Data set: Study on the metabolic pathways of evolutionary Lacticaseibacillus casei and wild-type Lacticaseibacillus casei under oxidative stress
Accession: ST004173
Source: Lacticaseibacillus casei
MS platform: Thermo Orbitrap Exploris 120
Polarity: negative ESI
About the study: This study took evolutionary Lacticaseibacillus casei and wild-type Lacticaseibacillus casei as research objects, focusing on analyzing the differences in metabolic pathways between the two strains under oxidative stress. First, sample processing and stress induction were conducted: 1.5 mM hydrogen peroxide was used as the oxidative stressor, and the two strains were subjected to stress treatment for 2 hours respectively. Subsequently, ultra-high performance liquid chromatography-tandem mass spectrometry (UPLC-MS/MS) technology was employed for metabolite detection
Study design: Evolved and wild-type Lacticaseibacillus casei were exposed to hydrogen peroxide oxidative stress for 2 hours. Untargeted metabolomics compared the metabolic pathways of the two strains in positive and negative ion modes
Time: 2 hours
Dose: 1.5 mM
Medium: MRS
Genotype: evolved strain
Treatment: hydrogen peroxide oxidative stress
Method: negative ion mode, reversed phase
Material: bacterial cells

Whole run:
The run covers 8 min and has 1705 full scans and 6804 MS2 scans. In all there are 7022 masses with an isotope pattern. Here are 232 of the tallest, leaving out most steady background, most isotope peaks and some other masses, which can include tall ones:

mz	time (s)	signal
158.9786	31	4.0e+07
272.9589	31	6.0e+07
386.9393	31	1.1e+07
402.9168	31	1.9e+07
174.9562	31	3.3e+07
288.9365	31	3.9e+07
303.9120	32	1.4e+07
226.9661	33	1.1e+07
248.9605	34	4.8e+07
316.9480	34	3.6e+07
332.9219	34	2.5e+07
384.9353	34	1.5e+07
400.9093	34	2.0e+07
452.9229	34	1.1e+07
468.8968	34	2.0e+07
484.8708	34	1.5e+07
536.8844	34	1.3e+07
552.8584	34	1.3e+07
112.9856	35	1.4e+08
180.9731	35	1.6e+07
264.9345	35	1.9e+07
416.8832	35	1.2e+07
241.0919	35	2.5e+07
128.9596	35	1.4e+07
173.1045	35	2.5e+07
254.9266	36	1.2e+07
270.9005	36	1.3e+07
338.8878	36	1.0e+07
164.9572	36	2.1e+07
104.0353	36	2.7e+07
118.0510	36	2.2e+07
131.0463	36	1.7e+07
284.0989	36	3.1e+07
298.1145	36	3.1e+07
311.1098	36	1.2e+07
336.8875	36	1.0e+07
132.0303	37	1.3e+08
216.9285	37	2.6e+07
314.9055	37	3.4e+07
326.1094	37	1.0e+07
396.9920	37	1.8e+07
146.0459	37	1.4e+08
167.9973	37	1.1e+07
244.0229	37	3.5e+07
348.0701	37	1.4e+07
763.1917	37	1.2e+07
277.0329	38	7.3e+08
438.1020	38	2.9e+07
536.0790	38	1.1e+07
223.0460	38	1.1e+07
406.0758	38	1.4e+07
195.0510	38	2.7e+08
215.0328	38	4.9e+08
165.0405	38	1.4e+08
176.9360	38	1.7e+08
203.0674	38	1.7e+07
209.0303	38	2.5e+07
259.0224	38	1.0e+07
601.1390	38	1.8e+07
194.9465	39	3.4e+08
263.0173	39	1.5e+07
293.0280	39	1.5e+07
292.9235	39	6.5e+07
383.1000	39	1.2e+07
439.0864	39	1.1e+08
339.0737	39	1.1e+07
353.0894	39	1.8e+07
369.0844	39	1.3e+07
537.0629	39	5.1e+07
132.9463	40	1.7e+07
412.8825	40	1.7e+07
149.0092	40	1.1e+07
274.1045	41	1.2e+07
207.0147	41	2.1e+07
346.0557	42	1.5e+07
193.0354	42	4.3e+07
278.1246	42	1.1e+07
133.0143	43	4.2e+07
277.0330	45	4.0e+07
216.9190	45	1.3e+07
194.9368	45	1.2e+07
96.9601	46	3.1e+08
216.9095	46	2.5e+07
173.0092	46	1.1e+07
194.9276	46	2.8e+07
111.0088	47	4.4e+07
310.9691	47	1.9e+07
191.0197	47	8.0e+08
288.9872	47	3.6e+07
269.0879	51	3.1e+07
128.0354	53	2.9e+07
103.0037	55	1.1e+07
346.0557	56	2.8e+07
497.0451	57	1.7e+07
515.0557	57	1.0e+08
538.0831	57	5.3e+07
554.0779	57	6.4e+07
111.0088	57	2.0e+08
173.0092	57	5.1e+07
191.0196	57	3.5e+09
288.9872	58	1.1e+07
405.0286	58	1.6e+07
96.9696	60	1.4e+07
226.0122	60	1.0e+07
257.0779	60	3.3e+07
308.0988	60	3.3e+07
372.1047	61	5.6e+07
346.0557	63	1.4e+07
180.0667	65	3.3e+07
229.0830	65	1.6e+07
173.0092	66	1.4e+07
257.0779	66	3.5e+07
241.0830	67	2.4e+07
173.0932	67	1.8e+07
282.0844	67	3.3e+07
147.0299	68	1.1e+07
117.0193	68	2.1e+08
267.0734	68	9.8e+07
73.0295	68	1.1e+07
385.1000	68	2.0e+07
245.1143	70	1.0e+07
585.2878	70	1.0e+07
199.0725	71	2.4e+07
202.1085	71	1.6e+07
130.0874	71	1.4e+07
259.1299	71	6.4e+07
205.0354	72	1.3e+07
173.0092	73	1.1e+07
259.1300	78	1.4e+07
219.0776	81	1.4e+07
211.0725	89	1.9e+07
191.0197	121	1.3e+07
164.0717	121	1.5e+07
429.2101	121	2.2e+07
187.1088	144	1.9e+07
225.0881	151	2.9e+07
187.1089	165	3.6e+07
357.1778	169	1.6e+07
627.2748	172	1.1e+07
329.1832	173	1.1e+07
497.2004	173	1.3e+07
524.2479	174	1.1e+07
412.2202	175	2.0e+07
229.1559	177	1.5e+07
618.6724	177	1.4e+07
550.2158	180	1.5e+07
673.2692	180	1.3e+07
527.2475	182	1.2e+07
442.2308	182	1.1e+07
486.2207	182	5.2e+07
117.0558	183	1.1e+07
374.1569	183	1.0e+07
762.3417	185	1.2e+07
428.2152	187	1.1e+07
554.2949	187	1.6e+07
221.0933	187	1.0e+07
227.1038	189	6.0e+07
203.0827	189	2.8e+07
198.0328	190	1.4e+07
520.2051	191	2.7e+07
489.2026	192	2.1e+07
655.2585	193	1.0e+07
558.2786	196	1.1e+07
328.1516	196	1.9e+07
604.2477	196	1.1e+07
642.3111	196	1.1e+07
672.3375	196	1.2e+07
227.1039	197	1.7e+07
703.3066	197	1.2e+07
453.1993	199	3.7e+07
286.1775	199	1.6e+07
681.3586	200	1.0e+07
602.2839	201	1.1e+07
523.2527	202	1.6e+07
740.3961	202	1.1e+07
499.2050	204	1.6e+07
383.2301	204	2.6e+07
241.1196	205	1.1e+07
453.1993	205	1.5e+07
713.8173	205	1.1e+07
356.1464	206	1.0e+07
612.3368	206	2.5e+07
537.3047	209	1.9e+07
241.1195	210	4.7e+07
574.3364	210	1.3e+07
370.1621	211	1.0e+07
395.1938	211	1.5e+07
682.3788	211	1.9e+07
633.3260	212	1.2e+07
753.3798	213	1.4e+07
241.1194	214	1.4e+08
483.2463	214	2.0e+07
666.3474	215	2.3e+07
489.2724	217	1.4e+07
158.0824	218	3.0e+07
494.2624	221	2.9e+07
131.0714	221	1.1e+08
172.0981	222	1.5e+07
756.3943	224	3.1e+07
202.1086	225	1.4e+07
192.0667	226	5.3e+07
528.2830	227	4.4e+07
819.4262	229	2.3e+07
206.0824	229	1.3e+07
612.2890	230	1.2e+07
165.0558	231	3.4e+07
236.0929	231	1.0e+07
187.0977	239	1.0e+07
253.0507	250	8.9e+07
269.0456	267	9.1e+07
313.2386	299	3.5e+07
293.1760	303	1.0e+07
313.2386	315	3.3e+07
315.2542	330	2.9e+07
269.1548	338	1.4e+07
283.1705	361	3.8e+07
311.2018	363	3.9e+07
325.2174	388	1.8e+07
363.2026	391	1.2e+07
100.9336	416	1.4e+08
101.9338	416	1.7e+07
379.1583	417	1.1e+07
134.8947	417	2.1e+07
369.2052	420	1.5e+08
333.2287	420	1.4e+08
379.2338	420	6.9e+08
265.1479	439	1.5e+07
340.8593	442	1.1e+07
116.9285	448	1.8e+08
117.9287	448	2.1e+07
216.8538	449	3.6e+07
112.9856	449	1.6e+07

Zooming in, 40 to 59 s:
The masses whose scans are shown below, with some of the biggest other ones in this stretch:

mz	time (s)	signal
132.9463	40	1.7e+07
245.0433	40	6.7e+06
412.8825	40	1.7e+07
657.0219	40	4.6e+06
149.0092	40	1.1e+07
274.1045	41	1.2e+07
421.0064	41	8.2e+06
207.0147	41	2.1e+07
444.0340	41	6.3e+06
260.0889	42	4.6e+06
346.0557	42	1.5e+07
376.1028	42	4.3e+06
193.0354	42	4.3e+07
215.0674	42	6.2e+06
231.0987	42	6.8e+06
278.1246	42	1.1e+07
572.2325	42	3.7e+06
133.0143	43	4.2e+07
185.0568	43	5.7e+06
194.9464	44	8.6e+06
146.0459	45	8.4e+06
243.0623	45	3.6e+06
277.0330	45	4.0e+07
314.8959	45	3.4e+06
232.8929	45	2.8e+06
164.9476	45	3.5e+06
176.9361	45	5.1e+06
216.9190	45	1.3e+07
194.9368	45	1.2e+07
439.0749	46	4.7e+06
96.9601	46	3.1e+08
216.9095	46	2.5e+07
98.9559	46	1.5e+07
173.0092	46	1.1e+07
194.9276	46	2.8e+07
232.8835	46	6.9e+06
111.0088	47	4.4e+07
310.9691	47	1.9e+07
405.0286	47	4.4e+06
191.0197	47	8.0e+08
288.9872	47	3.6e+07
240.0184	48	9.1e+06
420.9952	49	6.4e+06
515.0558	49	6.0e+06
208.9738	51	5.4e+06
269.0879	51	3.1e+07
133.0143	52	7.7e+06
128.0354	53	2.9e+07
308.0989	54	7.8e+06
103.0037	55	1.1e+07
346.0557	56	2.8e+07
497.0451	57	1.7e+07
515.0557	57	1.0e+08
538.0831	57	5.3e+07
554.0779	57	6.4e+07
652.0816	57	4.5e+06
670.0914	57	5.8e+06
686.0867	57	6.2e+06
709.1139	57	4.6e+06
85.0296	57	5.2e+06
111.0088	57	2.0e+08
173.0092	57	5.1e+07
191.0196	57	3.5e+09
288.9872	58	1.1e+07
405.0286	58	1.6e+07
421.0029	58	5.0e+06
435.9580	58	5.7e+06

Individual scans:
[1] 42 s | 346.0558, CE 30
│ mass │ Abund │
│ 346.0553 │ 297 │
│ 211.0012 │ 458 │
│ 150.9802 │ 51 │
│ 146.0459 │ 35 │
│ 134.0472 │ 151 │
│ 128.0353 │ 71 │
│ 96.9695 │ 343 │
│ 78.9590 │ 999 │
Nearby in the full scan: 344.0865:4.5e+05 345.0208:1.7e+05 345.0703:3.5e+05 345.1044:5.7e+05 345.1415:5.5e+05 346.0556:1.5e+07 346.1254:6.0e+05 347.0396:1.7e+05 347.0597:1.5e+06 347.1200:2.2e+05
[M-H]- of C10H14N5O7P: 3'-AMP, Nc1ncnc2c1ncn2C1OC(CO)C(OP(=O)(O)O)C1O, or an isomer much like it. (p = 0.95). Likely class: Purine nucleotides.
Annotated peaks: m/z 78.9590 O3P- | m/z 96.9695 H2O4P- | m/z 128.0353 C5H6NO3- | m/z 134.0472 C5H4N5- | m/z 150.9802 C3H4O5P- | m/z 211.0012 C5H8O7P- | m/z 346.0553 C10H13N5O7P- (precursor)

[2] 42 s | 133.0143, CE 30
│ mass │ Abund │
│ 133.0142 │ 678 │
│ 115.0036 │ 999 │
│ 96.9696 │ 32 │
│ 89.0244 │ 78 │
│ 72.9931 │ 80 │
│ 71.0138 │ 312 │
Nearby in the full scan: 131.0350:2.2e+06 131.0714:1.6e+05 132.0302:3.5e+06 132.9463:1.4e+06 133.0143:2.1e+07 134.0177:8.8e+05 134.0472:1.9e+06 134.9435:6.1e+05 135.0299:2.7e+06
Neutral formula C4H6O5 ([M-H]-); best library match Malic acid, SMILES O=C(O)CC(O)C(=O)O. Class: Organic acids and derivatives / Hydroxy acids and derivatives.
Annotated peaks: m/z 71.0138 C3H3O2- (CH2O3 lost) | m/z 72.9931 C2HO3- (C2H4O2 lost) | m/z 89.0244 C3H5O3- (CO2 lost) | m/z 115.0036 C4H3O4- (H2O lost) | m/z 133.0142 C4H5O5- (precursor)

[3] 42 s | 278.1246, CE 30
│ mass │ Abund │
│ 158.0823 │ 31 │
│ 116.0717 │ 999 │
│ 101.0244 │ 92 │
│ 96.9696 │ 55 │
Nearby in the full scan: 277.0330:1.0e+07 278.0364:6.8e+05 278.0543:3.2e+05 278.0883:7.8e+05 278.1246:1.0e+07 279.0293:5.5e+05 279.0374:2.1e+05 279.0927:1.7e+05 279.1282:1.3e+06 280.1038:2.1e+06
Composition C11H20NO7-; not identified further. (p = 1.00).
Annotated peaks: m/z 101.0244 C4H5O3- | m/z 116.0717 C5H10NO2-

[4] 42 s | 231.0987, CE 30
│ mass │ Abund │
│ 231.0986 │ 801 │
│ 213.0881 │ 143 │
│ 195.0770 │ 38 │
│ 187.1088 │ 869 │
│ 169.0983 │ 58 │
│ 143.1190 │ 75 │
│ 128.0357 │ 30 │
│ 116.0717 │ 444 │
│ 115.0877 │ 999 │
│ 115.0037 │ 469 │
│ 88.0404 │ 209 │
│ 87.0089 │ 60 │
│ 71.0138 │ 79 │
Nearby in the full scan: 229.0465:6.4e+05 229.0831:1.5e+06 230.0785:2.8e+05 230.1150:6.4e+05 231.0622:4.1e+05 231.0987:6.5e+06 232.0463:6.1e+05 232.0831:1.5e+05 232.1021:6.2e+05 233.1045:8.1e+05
Composition C9H15N2O5-; not identified further. (p = 1.00).
Annotated peaks: m/z 71.0138 C3H3O2- | m/z 87.0089 C3H3O3- | m/z 88.0404 C3H6NO2- | m/z 115.0037 C4H3O4- | m/z 115.0877 C5H11N2O- | m/z 116.0717 C5H10NO2- | m/z 143.1190 C7H15N2O- (C2O4 lost) | m/z 169.0983 C8H13N2O2- (CH2O3 lost) | m/z 187.1088 C8H15N2O3- (CO2 lost) | m/z 213.0881 C9H13N2O4- (H2O lost) | m/z 231.0986 C9H15N2O5- (precursor)

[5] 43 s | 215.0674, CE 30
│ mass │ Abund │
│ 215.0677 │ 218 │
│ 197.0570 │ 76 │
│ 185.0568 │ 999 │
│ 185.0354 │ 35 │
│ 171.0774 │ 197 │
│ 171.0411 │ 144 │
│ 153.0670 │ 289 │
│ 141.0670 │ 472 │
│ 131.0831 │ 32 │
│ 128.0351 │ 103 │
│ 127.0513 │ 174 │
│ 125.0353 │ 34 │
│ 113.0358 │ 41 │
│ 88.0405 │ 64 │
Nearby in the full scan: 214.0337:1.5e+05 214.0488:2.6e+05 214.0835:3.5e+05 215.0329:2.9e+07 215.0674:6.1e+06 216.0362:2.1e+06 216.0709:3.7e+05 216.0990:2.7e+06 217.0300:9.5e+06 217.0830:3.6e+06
Likely formula C8H12N2O5 ([M-H]-, ion C8H11N2O5-). (p = 0.99). Likely class: Carboxylic acids and derivatives.
Annotated peaks: m/z 88.0405 C3H6NO2- | m/z 113.0358 C4H5N2O2- | m/z 127.0513 C5H7N2O2- (C3H4O3 lost) | m/z 128.0351 C5H6NO3- (C3H5NO2 lost) | m/z 141.0670 C6H9N2O2- (C2H2O3 lost) | m/z 153.0670 C7H9N2O2- (CH2O3 lost) | m/z 171.0411 C6H7N2O4- (C2H4O lost) | m/z 171.0774 C7H11N2O3- (CO2 lost) | m/z 185.0568 C7H9N2O4- (CH2O lost) | m/z 197.0570 C8H9N2O4- (H2O lost) | m/z 215.0677 C8H11N2O5- (precursor)
Candidates for C8H12N2O5 [M-H]-, with the chance of each: O=C1CCC(C(=O)NC(CO)C(=O)O)N1, p=22% | 3-[5-(hydroxymethyl)-3,6-dioxopiperazin-2-yl]propanoic acid, O=C(O)CCC1NC(=O)C(CO)NC1=O (in silico), p=8% | something else, p=70%

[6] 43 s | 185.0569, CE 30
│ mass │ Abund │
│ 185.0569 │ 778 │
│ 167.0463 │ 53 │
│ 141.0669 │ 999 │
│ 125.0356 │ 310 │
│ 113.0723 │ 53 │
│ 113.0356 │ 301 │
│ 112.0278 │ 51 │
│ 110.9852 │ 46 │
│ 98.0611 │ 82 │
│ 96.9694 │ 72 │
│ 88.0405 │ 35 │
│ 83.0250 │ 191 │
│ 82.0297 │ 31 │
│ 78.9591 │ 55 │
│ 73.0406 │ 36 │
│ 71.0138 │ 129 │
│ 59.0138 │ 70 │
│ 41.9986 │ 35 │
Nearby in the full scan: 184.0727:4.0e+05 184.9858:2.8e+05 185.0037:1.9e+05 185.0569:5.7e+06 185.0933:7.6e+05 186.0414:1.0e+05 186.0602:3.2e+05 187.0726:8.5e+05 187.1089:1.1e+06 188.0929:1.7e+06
Composition C7H9N2O4-; not identified further. (p = 1.00). Likely class: Carboxylic acids and derivatives.
Annotated peaks: m/z 59.0138 C2H3O2- | m/z 71.0138 C3H3O2- | m/z 83.0250 C3H3N2O- | m/z 98.0611 C5H8NO- (C2HNO3 lost) | m/z 113.0356 C4H5N2O2- (C3H4O2 lost) | m/z 113.0723 C5H9N2O- (C2O3 lost) | m/z 125.0356 C5H5N2O2- (C2H4O2 lost) | m/z 141.0669 C6H9N2O2- (CO2 lost) | m/z 167.0463 C7H7N2O3- (H2O lost) | m/z 185.0569 C7H9N2O4- (precursor)

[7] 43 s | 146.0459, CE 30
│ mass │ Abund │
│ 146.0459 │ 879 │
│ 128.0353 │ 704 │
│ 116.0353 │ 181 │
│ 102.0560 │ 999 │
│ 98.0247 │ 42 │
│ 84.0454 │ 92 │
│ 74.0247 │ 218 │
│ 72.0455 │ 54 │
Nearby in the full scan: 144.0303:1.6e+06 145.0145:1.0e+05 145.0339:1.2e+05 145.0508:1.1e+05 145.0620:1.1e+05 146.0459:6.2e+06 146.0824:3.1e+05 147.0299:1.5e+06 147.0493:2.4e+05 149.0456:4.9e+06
Composition C5H8NO4-; not identified further. (p = 1.00). Likely class: Carboxylic acids and derivatives. May be an in-source fragment.
Annotated peaks: m/z 72.0455 C3H6NO- (C2H2O3 lost) | m/z 74.0247 C2H4NO2- (C3H4O2 lost) | m/z 84.0454 C4H6NO- (CH2O3 lost) | m/z 98.0247 C4H4NO2- (CH4O2 lost) | m/z 102.0560 C4H8NO2- (CO2 lost) | m/z 116.0353 C4H6NO3- (CH2O lost) | m/z 128.0353 C5H6NO3- (H2O lost) | m/z 146.0459 C5H8NO4- (precursor)

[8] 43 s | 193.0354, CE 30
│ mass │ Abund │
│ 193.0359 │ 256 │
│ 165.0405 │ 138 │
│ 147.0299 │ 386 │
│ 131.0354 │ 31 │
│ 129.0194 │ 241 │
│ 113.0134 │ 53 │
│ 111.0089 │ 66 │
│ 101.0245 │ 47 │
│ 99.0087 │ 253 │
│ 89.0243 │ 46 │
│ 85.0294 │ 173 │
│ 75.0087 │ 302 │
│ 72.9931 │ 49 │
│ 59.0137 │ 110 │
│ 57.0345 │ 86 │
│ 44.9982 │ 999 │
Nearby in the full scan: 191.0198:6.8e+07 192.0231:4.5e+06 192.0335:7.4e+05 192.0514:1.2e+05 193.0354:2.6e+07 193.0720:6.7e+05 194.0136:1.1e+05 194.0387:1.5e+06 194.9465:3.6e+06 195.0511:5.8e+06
Composition C6H9O7-; not identified further. (p = 0.98).
Annotated peaks: m/z 44.9982 CHO2- | m/z 57.0345 C3H5O- | m/z 59.0137 C2H3O2- | m/z 72.9931 C2HO3- | m/z 75.0087 C2H3O3- | m/z 85.0294 C4H5O2- | m/z 89.0243 C3H5O3- | m/z 99.0087 C4H3O3- (C2H6O4 lost) | m/z 101.0245 C4H5O3- (C2H4O4 lost) | m/z 111.0089 C5H3O3- | m/z 129.0194 C5H5O4- (CH2O2 + H2O lost) | m/z 147.0299 C5H7O5- (CH2O2 lost) | m/z 165.0405 C5H9O6- (CO lost) | m/z 193.0359 C6H9O7- (precursor)

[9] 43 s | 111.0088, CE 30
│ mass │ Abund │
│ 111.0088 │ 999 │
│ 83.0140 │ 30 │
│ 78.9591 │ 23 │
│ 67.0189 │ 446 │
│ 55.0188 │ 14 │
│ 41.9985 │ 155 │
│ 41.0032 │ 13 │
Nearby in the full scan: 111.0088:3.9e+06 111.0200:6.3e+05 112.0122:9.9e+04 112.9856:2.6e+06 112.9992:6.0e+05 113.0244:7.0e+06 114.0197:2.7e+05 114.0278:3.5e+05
Likely formula C5H4O3 ([M-H]-, ion C5H3O3-). (p = 0.98).
Annotated peaks: m/z 67.0189 C4H3O- (CO2 lost) | m/z 83.0140 C4H3O2- (CO lost) | m/z 111.0088 C5H3O3- (precursor)
Candidates for C5H4O3 [M-H]-, with the chance of each: 5-hydroxyfuran-2-carbaldehyde, O=Cc1ccc(O)o1, p=12% | 5-hydroxypyran-2-one, O=c1ccc(O)co1, p=4% | 3-hydroxy-2H-pyran-2-one, O=c1occcc1O, p=4% | something else, p=80%

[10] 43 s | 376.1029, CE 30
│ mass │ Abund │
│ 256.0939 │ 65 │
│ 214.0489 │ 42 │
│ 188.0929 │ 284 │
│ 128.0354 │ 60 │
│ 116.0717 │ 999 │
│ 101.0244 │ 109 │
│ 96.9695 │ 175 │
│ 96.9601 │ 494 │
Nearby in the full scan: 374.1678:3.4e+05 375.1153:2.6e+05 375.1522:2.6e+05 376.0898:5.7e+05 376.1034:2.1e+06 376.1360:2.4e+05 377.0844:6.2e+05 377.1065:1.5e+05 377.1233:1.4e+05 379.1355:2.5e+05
Low-mass fragments fit 128.0354 C5H6NO3-, 116.0717 C5H10NO2-, 101.0244 C4H5O3-.

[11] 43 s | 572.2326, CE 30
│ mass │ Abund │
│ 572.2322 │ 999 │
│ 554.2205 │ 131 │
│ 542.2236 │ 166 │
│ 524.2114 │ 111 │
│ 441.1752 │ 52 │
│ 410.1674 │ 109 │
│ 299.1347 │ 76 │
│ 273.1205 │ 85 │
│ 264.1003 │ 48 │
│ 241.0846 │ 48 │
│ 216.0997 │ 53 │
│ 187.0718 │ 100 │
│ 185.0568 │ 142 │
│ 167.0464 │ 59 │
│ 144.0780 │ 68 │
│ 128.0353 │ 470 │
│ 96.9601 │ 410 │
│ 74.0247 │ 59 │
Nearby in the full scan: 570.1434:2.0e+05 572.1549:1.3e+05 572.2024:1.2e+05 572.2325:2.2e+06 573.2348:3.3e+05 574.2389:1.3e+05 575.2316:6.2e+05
Low-mass fragments fit 144.0780 C5H10N3O2-, 128.0353 C5H6NO3-, 74.0247 C2H4NO2-.

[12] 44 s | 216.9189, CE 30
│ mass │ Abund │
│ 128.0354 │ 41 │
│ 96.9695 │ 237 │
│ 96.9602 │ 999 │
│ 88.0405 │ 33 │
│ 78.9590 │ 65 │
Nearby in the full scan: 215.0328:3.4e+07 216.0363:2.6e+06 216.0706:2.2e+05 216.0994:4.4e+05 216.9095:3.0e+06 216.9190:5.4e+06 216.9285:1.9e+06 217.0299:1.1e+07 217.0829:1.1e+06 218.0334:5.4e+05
Reads as inorganic or metal-containing ion. (p = 0.80) The spectrum may be mixed.

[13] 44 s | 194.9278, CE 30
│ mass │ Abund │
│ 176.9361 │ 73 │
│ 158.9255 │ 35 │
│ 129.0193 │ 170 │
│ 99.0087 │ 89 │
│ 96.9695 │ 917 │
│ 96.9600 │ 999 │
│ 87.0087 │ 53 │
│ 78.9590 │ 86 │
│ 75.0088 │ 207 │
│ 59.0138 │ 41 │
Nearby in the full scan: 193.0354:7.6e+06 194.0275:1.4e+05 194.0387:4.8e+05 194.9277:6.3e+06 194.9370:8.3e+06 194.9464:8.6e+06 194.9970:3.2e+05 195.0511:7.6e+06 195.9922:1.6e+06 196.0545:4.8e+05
Reads as inorganic or metal-containing ion. A better scan would help confirm this. (p = 0.78) The spectrum may be mixed.

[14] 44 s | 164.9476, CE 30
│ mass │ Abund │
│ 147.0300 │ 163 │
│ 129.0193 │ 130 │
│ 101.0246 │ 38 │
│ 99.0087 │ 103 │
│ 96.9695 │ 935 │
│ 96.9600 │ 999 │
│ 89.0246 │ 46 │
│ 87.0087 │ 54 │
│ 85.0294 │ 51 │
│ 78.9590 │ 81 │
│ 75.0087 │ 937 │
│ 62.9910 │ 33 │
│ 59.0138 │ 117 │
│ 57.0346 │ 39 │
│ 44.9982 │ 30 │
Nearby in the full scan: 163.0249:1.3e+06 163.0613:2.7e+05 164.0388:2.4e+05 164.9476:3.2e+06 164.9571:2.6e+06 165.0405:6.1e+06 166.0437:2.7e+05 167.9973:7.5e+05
No confident match or formula. The spectrum may be mixed.

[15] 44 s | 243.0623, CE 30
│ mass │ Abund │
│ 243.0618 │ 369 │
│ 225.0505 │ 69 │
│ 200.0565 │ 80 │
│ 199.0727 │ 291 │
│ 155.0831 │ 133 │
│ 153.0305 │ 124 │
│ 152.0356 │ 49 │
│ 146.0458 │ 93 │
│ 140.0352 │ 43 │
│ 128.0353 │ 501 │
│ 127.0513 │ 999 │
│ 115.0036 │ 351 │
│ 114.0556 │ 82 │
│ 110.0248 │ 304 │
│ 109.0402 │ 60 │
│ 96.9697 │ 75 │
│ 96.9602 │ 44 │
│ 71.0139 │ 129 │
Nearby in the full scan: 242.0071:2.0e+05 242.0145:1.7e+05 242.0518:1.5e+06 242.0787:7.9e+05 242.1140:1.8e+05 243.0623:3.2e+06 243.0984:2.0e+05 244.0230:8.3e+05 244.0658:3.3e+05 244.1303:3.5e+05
Composition C9H11N2O6-; not identified further. (p = 1.00).
Annotated peaks: m/z 71.0139 C3H3O2- | m/z 109.0402 C5H5N2O- | m/z 110.0248 C5H4NO2- | m/z 114.0556 C5H8NO2- | m/z 115.0036 C4H3O4- | m/z 127.0513 C5H7N2O2- | m/z 128.0353 C5H6NO3- | m/z 140.0352 C6H6NO3- | m/z 146.0458 C5H8NO4- (C4H3NO2 lost) | m/z 152.0356 C7H6NO3- (C2H5NO3 lost) | m/z 153.0305 C6H5N2O3- (C3H6O3 lost) | m/z 155.0831 C7H11N2O2- (C2O4 lost) | m/z 199.0727 C8H11N2O4- (CO2 lost) | m/z 200.0565 C8H10NO5- (HNCO lost) | m/z 243.0618 C9H11N2O6- (precursor)

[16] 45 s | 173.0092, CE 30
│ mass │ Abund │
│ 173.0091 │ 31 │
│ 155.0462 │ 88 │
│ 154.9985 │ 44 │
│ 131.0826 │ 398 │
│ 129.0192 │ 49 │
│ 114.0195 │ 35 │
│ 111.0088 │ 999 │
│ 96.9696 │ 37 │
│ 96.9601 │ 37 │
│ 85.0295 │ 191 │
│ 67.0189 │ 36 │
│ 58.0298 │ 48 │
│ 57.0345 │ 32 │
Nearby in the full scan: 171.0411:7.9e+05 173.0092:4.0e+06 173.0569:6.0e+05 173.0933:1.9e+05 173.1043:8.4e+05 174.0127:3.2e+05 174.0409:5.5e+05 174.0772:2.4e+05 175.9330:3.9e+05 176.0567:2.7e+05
Likely formula C6H6O6 ([M-H]-, ion C6H5O6-). (p = 0.92).
Annotated peaks: m/z 85.0295 C4H5O2- (C2O4 lost) | m/z 111.0088 C5H3O3- (CH2O3 lost) | m/z 129.0192 C5H5O4- (CO2 lost) | m/z 173.0091 C6H5O6- (precursor)
Candidates, with the chance of each: 4-hydroxy-2,6-dioxooxane-4-carboxylic acid, O=C1CC(O)(C(=O)O)CC(=O)O1 as [M-H]- (in silico), p=6% | 5-oxooxolane-2,3-dicarboxylic acid, O=C1CC(C(=O)O)C(C(=O)O)O1 as [M-H]-, p=6% | 3-(carboxymethyl)-4-oxooxetane-2-carboxylic acid, O=C(O)CC1C(=O)OC1C(=O)O as [M-H]-, p=5% | 3,4-dihydroxyhexa-2,4-dienedioic acid, O=C(O)C=C(O)C(O)=CC(=O)O as [M-H]-, p=4% | Citric acid, O=C(O)CC(O)(CC(=O)O)C(=O)O as [M-H-H2O]-, p=4% | something else, p=75%

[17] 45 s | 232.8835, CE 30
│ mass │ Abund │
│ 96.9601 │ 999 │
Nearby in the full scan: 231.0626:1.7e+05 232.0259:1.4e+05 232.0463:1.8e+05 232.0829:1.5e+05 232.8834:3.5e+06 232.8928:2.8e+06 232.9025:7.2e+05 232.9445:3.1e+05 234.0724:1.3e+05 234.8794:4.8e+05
Reads as inorganic or metal-containing ion. A better scan would help confirm this. (p = 0.78) The spectrum may be mixed.

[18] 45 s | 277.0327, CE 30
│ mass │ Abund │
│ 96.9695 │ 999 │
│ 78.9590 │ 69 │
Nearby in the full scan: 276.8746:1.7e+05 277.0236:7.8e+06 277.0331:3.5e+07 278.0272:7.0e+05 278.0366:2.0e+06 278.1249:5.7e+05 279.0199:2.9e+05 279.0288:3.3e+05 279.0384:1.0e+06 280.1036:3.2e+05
Composition C6H14O10P-; not identified further. (p = 0.96). Likely class: Organic phosphoric acids and derivatives.
Annotated peaks: m/z 78.9590 O3P- | m/z 96.9695 H2O4P-

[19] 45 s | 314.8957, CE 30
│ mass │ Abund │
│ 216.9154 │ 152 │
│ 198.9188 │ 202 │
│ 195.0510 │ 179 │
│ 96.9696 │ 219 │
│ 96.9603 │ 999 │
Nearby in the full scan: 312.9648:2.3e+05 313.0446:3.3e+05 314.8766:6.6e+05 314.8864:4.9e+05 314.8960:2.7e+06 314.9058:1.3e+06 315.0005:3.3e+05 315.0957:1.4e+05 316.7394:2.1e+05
Reads as inorganic or metal-containing ion. (p = 0.80) The spectrum may be mixed.

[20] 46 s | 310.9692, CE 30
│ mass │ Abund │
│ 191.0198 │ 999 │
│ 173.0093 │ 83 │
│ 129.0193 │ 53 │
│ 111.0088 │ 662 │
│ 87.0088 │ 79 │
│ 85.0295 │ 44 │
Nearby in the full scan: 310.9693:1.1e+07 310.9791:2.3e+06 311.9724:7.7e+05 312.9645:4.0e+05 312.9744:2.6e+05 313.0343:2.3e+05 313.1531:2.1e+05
Composition C6H8NaO11S-; not identified further. Another ion of the same compound would help confirm this. Much of the strong signal is not assigned to this ion.

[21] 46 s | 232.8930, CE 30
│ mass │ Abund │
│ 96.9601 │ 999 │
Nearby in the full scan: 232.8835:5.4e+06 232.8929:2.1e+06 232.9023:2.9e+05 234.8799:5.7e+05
Likely salt cluster ion: H3O8SPK-. A better scan would help confirm this. (p = 0.95) The spectrum may be mixed.

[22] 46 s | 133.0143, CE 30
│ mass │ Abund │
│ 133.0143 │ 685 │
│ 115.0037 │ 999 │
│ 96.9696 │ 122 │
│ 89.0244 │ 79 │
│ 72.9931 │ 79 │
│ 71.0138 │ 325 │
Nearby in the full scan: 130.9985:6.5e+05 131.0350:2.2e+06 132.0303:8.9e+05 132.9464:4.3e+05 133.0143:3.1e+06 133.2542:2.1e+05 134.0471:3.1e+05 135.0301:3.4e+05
Malic acid, C4H6O5, [M-H]-, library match (level 2). SMILES O=C(O)CC(O)C(=O)O.
Annotated peaks: m/z 71.0138 C3H3O2- (CH2O3 lost) | m/z 72.9931 C2HO3- (C2H4O2 lost) | m/z 89.0244 C3H5O3- (CO2 lost) | m/z 115.0037 C4H3O4- (H2O lost) | m/z 133.0143 C4H5O5- (precursor)

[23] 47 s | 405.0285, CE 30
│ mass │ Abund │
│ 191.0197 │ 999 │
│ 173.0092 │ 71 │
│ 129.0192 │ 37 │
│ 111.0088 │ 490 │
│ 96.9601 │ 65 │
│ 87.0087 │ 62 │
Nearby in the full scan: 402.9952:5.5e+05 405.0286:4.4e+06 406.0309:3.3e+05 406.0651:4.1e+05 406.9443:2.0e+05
Best formula C18H14O9S as [M-H]-; not identified further.
Annotated peaks: m/z 87.0087 C3H3O3- | m/z 96.9601 HO4S- | m/z 111.0088 C5H3O3- | m/z 173.0092 C6H5O6- | m/z 191.0197 C6H7O7-

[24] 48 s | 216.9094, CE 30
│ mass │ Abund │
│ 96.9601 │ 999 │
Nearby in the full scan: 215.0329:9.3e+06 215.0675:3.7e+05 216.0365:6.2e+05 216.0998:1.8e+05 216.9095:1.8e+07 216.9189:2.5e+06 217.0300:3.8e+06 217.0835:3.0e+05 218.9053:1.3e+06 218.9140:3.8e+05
Reads as inorganic or metal-containing ion. (p = 0.80)

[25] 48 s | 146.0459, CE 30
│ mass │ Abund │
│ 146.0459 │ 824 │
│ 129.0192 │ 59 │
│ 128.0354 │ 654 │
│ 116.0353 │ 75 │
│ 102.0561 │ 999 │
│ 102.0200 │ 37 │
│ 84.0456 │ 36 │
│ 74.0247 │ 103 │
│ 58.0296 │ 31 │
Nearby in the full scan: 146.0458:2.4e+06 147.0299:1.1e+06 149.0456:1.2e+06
glutamic acid, NC(CCC(=O)O)C(=O)O; C5H9NO4, [M-H]-. No standard was run. (p = 0.93). Likely class: Carboxylic acids and derivatives.
Annotated peaks: m/z 74.0247 C2H4NO2- glycinate | m/z 102.0561 C4H8NO2- (CO2 lost) | m/z 116.0353 C4H6NO3- (CH2O lost) | m/z 128.0354 C5H6NO3- (H2O lost) | m/z 129.0192 C5H5O4- (NH3 lost) | m/z 146.0459 C5H8NO4- (precursor)
Candidates for C5H9NO4 [M-H]-, with the chance of each: glutamic acid, NC(CCC(=O)O)C(=O)O, p=93% | something else, p=7%

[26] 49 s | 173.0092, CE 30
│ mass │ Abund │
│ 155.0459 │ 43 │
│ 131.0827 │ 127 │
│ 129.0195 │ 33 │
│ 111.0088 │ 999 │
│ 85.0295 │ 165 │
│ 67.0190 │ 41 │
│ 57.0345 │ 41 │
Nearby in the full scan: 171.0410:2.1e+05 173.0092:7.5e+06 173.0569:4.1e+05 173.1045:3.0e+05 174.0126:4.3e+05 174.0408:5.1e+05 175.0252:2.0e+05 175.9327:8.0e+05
Composition C6H5O6-; not identified further. (p = 1.00).
Annotated peaks: m/z 57.0345 C3H5O- | m/z 67.0190 C4H3O- | m/z 85.0295 C4H5O2- (C2O4 lost) | m/z 111.0088 C5H3O3- (CH2O3 lost)

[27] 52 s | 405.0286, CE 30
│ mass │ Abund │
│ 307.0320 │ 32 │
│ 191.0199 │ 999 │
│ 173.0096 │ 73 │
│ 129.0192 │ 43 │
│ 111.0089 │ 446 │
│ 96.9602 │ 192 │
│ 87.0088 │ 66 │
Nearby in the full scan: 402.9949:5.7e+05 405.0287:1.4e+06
Best formula C18H14O9S as [M-H]-; not identified further.
Annotated peaks: m/z 87.0088 C3H3O3- | m/z 96.9602 HO4S- | m/z 111.0089 C5H3O3- | m/z 129.0192 C5H5O4- | m/z 173.0096 C6H5O6- | m/z 191.0199 C6H7O7-

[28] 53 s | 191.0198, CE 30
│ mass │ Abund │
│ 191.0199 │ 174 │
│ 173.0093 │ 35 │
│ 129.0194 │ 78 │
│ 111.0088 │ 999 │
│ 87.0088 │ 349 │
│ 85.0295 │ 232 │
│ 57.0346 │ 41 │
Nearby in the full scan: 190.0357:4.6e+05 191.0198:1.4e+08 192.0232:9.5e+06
Level 2: Citric acid | C6H8O7 | [M-H]- | O=C(O)CC(O)(CC(=O)O)C(=O)O Regioisomers cannot be ruled out by MS2. Belongs to Organic acids and derivatives / Carboxylic acids and derivatives.
Annotated peaks: m/z 57.0346 C3H5O- | m/z 85.0295 C4H5O2- | m/z 87.0088 C3H3O3- | m/z 111.0088 C5H3O3- (CH4O4 lost) | m/z 129.0194 C5H5O4- (CH2O3 lost) | m/z 173.0093 C6H5O6- (H2O lost) | m/z 191.0199 C6H7O7- (precursor)

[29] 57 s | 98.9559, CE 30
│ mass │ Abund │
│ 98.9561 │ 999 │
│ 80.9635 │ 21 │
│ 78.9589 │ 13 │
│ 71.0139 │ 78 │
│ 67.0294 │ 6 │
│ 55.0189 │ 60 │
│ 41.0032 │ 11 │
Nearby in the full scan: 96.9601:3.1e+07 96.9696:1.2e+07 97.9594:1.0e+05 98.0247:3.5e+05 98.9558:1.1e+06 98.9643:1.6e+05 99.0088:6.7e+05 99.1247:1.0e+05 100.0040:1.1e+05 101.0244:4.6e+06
Not annotated.

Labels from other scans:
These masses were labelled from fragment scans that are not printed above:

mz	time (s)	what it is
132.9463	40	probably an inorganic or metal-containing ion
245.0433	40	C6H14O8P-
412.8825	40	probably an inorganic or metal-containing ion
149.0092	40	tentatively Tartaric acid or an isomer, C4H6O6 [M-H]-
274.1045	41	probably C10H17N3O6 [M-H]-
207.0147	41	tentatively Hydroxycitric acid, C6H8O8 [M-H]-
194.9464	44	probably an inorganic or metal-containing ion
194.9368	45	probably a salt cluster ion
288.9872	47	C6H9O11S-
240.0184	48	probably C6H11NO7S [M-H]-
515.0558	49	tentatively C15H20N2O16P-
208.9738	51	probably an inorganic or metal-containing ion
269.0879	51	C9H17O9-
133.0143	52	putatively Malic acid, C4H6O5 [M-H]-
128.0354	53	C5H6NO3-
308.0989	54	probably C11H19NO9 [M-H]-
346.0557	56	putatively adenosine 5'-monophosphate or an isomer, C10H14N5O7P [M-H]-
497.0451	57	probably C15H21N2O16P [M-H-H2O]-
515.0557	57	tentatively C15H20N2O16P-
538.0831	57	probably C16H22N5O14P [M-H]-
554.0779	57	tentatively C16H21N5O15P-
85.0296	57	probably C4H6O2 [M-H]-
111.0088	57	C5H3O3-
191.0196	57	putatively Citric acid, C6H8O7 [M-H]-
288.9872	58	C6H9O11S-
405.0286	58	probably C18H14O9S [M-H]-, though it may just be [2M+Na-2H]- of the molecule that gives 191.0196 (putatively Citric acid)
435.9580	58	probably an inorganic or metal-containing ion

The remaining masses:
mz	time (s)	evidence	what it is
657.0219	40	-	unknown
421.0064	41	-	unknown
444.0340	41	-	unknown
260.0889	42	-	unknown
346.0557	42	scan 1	3'-AMP or an isomer, C10H14N5O7P [M-H]-
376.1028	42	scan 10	unknown
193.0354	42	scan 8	C6H9O7-
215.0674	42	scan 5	probably C8H12N2O5 [M-H]-
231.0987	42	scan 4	C9H15N2O5-
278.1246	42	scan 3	C11H20NO7-
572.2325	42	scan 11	unknown
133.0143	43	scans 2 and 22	putatively Malic acid, C4H6O5 [M-H]-
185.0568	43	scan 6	C7H9N2O4-
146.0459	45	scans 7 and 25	glutamic acid, C5H9NO4 [M-H]-
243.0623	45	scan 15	C9H11N2O6-
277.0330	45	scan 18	C6H14O10P-
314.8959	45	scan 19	probably an inorganic or metal-containing ion
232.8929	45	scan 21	probably a salt cluster ion
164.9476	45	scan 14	unknown
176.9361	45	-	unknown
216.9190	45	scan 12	probably an inorganic or metal-containing ion
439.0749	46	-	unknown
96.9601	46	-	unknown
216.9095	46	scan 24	probably an inorganic or metal-containing ion
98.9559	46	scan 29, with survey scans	probably an isotope peak of 96.9601
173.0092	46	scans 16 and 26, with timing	probably [M-H-H2O]- of the molecule that gives 191.0197 (putatively Citric acid)
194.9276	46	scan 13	probably an inorganic or metal-containing ion
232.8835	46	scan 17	probably an inorganic or metal-containing ion
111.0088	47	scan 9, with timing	C5H3O3-, probably an in-source fragment of the molecule that gives 191.0197 (putatively Citric acid)
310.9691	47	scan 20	probably C6H8NaO11S- (the spectrum may be mixed)
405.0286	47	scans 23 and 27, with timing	probably C18H14O9S [M-H]-, though it may just be [2M+Na-2H]- of the molecule that gives 191.0197 (putatively Citric acid)
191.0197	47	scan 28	putatively Citric acid, C6H8O7 [M-H]-
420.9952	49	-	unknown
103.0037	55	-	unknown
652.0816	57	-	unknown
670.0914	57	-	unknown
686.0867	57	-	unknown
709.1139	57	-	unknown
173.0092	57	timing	probably [M-H-H2O]- of the molecule that gives 191.0196 (putatively Citric acid)
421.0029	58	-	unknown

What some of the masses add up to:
- At 47 s, 3 masses probably come from one molecule, putatively Citric acid (C6H8O7): 191.0197 [M-H]-, 173.0092 [M-H-H2O]- and 111.0088 fragment.
- At 57 s, 2 masses probably come from one molecule, putatively Citric acid (C6H8O7): 191.0196 [M-H]- and 173.0092 [M-H-H2O]-.